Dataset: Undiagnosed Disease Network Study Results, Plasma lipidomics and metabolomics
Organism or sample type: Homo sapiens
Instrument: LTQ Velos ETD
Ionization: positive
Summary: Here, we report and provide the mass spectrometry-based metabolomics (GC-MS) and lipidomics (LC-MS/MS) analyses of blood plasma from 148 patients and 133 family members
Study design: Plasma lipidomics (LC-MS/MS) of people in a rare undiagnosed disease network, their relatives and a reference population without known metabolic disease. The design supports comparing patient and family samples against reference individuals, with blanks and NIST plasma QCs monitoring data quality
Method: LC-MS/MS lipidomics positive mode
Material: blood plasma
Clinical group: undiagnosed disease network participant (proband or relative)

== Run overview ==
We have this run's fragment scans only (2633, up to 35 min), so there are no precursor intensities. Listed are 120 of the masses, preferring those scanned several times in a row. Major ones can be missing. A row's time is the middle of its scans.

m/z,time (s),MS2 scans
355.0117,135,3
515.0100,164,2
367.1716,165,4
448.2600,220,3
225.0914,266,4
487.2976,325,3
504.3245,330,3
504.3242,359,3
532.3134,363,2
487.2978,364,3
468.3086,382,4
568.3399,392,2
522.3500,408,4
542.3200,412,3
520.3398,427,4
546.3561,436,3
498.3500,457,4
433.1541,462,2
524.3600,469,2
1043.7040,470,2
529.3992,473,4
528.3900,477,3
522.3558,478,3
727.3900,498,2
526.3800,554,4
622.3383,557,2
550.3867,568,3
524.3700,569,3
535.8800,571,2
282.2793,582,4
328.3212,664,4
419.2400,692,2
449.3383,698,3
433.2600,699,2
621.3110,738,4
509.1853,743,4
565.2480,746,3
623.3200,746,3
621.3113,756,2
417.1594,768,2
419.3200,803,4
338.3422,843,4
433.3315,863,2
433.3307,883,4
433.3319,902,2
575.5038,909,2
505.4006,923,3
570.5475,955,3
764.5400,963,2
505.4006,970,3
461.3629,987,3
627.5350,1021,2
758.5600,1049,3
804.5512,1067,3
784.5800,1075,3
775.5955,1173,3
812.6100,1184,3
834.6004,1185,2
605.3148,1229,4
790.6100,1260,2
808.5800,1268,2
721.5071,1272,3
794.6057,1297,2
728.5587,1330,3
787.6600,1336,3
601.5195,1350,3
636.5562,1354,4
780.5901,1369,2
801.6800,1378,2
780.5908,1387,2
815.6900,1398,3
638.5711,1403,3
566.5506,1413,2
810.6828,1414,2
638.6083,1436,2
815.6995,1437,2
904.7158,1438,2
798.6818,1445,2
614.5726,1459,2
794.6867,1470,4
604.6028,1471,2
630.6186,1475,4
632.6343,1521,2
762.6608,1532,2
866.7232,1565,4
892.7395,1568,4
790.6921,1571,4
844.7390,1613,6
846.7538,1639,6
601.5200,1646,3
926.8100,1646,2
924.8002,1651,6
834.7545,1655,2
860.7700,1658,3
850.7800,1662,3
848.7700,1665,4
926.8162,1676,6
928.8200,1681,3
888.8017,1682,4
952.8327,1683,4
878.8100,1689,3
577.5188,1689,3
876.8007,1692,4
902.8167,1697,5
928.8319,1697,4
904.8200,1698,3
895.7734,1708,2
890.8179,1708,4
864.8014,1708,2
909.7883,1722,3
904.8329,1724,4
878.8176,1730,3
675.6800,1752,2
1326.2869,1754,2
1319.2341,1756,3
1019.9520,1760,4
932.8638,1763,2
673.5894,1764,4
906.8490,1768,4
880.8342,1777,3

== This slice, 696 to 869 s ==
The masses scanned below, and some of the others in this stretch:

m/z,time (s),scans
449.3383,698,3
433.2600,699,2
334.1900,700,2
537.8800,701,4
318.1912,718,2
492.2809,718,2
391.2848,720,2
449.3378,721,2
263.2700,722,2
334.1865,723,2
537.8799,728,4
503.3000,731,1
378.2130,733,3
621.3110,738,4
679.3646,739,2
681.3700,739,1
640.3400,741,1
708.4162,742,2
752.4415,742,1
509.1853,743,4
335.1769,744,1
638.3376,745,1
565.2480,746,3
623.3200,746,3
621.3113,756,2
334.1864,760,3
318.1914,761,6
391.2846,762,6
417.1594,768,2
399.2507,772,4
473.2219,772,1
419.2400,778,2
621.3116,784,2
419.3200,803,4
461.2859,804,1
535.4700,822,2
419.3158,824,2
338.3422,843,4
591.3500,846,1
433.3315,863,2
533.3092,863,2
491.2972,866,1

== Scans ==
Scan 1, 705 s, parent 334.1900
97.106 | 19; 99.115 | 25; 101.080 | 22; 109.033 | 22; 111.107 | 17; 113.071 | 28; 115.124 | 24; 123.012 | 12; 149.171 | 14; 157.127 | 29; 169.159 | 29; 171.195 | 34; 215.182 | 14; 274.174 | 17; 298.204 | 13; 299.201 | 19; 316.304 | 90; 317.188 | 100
Small ions: 169.159 C11H21O+, 115.124 C6H15N2+, 113.071 C5H9N2O+.

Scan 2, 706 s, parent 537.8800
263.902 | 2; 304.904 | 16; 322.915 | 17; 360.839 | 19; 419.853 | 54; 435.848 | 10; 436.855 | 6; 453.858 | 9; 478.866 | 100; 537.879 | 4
Likely inorganic or metal-containing ion. (p = 0.80)

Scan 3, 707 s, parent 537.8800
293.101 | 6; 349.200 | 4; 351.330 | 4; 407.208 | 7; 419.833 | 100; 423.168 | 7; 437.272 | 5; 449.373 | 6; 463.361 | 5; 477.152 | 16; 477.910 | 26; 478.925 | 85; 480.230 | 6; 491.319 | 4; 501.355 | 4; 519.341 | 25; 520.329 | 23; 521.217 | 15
Likely inorganic or metal-containing ion. This scan alone may not settle the call. (p = 0.78)

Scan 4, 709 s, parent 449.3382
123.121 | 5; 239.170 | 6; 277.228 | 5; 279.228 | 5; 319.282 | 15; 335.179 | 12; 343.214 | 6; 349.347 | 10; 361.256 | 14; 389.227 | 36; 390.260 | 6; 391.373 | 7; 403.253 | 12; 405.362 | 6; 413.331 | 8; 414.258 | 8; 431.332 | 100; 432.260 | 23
Ion formula probably C26H45N2O4+. This scan alone may not settle the call.

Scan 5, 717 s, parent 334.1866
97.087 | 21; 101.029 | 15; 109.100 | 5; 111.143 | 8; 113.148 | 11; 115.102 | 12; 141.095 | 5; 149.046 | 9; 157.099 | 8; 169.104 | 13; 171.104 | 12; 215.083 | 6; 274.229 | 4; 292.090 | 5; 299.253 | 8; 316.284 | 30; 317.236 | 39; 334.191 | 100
Small ions: 149.046 C6H5N4O+.

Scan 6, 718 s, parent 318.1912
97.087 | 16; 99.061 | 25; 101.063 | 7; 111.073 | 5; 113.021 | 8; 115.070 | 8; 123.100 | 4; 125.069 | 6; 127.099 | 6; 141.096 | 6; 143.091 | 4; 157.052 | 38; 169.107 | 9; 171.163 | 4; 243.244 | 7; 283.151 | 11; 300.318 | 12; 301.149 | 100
Ion formula C15H28NO6+; adduct and structure open. This scan alone may not settle the call.

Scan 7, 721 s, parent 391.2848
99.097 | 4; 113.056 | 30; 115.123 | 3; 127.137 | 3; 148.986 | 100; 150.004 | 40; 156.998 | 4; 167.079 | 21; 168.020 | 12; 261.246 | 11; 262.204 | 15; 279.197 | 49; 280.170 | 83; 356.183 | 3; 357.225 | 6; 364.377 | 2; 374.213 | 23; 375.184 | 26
Ion formula probably C24H39O4+. This scan alone may not settle the call. Much of the strong signal is not assigned to this ion.

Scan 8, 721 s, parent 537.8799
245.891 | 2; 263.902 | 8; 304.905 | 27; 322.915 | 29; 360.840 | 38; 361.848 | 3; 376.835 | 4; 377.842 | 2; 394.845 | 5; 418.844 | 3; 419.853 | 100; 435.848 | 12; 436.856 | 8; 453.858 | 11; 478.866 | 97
Likely inorganic or metal-containing ion. (p = 0.80)

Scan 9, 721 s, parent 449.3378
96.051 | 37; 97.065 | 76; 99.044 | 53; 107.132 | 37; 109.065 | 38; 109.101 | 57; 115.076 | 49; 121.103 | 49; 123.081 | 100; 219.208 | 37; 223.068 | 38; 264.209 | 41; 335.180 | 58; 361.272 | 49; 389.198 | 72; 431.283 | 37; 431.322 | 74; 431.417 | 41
Ion formula probably C26H45N2O4+.

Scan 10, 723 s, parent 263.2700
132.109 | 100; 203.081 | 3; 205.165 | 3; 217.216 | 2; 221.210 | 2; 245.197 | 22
Ion formula probably C14H35N2O2+. This scan alone may not settle the call. Much of the strong signal is not assigned to this ion.

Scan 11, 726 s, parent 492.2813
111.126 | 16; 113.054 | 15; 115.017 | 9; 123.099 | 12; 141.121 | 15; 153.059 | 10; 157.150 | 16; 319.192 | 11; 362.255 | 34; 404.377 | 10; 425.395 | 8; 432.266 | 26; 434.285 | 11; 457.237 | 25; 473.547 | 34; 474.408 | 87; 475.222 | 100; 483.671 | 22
Unknown.

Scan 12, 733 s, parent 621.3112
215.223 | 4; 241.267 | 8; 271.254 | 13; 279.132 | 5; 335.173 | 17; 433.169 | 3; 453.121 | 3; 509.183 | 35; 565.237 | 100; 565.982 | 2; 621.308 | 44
Ion formula C33H51O7P2+; adduct and structure open. This scan alone may not settle the call.

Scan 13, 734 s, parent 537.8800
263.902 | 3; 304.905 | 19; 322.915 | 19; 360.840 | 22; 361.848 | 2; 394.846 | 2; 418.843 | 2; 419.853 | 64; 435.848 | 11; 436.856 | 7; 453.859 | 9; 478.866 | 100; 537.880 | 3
Likely inorganic or metal-containing ion. (p = 0.80)

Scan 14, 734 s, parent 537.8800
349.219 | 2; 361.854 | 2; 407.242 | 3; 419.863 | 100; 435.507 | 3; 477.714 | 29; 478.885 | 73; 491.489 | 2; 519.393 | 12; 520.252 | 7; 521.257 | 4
Likely inorganic or metal-containing ion. (p = 0.65)

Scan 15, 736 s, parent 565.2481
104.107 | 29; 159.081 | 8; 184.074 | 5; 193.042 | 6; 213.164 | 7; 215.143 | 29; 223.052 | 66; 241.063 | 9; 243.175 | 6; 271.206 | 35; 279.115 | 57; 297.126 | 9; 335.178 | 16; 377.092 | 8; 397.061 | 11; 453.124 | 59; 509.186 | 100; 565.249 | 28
Ion formula probably C29H43O7P2+. (p = 0.58).
Fragment ions:
  159.081 = C11H11O+
  213.164 = C16H21+
  215.143 = C15H19O+
  223.052 = C11H12O3P+
  241.063 = C11H14O4P+
  243.175 = C17H23O+
  271.206 = C19H27O+
  279.115 = C15H20O3P+
  297.126 = C15H22O4P+
  335.178 = C19H28O3P+
  377.092 = C15H23O7P2+ (C14H20 lost)
  397.061 = C17H19O7P2+ (C12H24 lost)
  453.124 = C21H27O7P2+ (C8H16 lost)
  509.186 = C25H35O7P2+ (C4H8 lost)
  565.249 = C29H43O7P2+ precursor

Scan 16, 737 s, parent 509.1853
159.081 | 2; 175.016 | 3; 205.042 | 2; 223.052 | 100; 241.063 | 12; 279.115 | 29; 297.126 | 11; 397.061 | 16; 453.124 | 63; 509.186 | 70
Likely metal adduct ion. (p = 0.66)

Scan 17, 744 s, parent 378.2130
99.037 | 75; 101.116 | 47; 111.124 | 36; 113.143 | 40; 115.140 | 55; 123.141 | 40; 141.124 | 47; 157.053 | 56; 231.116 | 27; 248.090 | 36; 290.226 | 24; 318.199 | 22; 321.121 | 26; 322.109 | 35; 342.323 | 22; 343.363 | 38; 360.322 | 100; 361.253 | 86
Ion formula probably C17H32NO8+. This scan alone may not settle the call.

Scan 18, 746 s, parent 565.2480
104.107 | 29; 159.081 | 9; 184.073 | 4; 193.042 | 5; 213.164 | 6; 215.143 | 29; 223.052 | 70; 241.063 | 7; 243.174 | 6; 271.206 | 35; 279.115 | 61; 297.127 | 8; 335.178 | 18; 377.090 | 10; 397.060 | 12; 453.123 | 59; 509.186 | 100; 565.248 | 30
Ion formula probably C29H43O7P2+. (p = 0.58).
Fragment ions:
  159.081 = C11H11O+
  213.164 = C16H21+
  215.143 = C15H19O+
  223.052 = C11H12O3P+
  241.063 = C11H14O4P+
  243.174 = C17H23O+
  271.206 = C19H27O+
  279.115 = C15H20O3P+
  297.127 = C22H17O+
  335.178 = C19H28O3P+
  377.090 = C15H23O7P2+ (C14H20 lost)
  397.060 = C17H19O7P2+ (C12H24 lost)
  453.123 = C21H27O7P2+ (C8H16 lost)
  509.186 = C25H35O7P2+ (C4H8 lost)
  565.248 = C29H43O7P2+ precursor

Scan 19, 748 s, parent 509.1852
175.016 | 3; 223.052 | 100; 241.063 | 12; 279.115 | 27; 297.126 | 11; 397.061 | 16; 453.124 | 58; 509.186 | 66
Likely metal adduct ion. (p = 0.66)

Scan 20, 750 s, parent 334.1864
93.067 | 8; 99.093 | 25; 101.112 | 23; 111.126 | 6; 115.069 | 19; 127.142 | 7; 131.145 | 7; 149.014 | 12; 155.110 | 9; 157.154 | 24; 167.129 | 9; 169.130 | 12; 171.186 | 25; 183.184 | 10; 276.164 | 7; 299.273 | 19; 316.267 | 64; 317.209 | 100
Ion formula C15H28NO7+; adduct and structure open. This scan alone may not settle the call.

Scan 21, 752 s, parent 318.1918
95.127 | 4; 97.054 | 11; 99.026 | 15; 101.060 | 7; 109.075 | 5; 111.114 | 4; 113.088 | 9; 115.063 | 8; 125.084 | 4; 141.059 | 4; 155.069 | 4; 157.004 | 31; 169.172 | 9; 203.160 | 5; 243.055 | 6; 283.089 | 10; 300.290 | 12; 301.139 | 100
Ion formula C15H28NO6+; adduct and structure open. This scan alone may not settle the call. Much of the strong signal is not assigned to this ion.

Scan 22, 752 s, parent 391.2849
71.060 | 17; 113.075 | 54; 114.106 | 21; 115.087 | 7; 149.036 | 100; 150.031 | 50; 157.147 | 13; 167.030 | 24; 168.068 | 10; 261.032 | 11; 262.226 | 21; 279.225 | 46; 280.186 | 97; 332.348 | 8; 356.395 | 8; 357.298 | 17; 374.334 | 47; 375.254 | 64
Ion formula C24H39O4+; adduct and structure open. This scan alone may not settle the call. Much of the strong signal is not assigned to this ion.

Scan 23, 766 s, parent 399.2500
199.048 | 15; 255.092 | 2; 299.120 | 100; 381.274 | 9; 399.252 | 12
Ion formula C18H40O7P+; adduct and structure open. This scan alone may not settle the call. Much of the strong signal is not assigned to this ion.

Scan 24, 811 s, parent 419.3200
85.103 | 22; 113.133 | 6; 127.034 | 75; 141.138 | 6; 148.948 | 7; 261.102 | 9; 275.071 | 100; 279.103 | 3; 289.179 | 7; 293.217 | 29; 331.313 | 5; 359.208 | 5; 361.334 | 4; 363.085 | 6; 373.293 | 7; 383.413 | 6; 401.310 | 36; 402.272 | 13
Neutral losses: H2O to 401.310. Small ions: 141.138 C8H17N2+, 113.133 C8H17+.

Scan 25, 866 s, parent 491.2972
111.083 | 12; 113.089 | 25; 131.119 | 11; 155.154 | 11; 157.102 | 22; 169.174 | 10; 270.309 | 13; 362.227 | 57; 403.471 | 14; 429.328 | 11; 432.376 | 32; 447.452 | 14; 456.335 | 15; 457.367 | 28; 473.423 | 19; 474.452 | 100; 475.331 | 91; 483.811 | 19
Small ions: 157.102 C12H13+, 155.154 C9H19N2+, 131.119 C6H15N2O+.

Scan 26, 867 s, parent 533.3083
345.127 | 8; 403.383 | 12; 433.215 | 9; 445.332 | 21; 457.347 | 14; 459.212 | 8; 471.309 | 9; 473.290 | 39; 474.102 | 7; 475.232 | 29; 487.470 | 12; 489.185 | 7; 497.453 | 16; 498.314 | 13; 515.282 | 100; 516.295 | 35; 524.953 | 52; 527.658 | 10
Ion formula probably C28H46NaO8+.

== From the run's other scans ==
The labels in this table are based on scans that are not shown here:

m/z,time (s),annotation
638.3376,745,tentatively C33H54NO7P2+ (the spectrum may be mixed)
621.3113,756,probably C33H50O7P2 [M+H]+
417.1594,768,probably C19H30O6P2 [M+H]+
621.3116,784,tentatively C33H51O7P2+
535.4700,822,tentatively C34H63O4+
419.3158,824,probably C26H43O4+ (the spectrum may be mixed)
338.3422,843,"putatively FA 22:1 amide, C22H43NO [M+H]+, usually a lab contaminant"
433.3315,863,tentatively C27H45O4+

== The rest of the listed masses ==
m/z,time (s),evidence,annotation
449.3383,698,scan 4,tentatively C26H45N2O4+
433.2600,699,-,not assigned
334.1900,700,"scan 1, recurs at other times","not assigned (perhaps background, or a peak's tail)"
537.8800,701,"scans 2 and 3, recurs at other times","probably an inorganic or metal-containing ion (perhaps background, or a peak's tail)"
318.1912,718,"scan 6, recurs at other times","probably C15H28NO6+ (perhaps background, or a peak's tail)"
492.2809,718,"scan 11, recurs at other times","not assigned (perhaps background, or a peak's tail)"
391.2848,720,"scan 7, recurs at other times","tentatively C24H39O4+ (the spectrum may be mixed) (perhaps background, or a peak's tail)"
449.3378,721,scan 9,tentatively C26H45N2O4+
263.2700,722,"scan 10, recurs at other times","tentatively C14H35N2O2+ (the spectrum may be mixed) (perhaps background, or a peak's tail)"
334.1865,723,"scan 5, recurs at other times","not assigned (perhaps background, or a peak's tail)"
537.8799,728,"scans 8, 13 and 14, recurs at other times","probably an inorganic or metal-containing ion (perhaps background, or a peak's tail)"
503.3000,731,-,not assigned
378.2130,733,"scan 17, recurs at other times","tentatively C17H32NO8+ (perhaps background, or a peak's tail)"
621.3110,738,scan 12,probably C33H51O7P2+
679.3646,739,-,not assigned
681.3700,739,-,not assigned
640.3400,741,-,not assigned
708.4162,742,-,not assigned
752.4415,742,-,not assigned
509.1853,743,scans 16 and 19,probably a metal adduct ion
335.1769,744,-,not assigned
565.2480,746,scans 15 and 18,tentatively C29H43O7P2+
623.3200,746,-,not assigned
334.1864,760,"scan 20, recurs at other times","probably C15H28NO7+ (perhaps background, or a peak's tail)"
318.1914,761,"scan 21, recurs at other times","probably C15H28NO6+ (the spectrum may be mixed) (perhaps background, or a peak's tail)"
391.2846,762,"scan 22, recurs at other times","probably C24H39O4+ (the spectrum may be mixed) (perhaps background, or a peak's tail)"
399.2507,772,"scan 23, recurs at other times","probably C18H40O7P+ (the spectrum may be mixed) (perhaps background, or a peak's tail)"
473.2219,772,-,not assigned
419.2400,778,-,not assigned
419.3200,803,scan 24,not assigned
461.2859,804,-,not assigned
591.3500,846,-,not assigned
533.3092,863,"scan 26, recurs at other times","tentatively C28H46NaO8+ (perhaps background, or a peak's tail)"
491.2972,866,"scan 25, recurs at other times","not assigned (perhaps background, or a peak's tail)"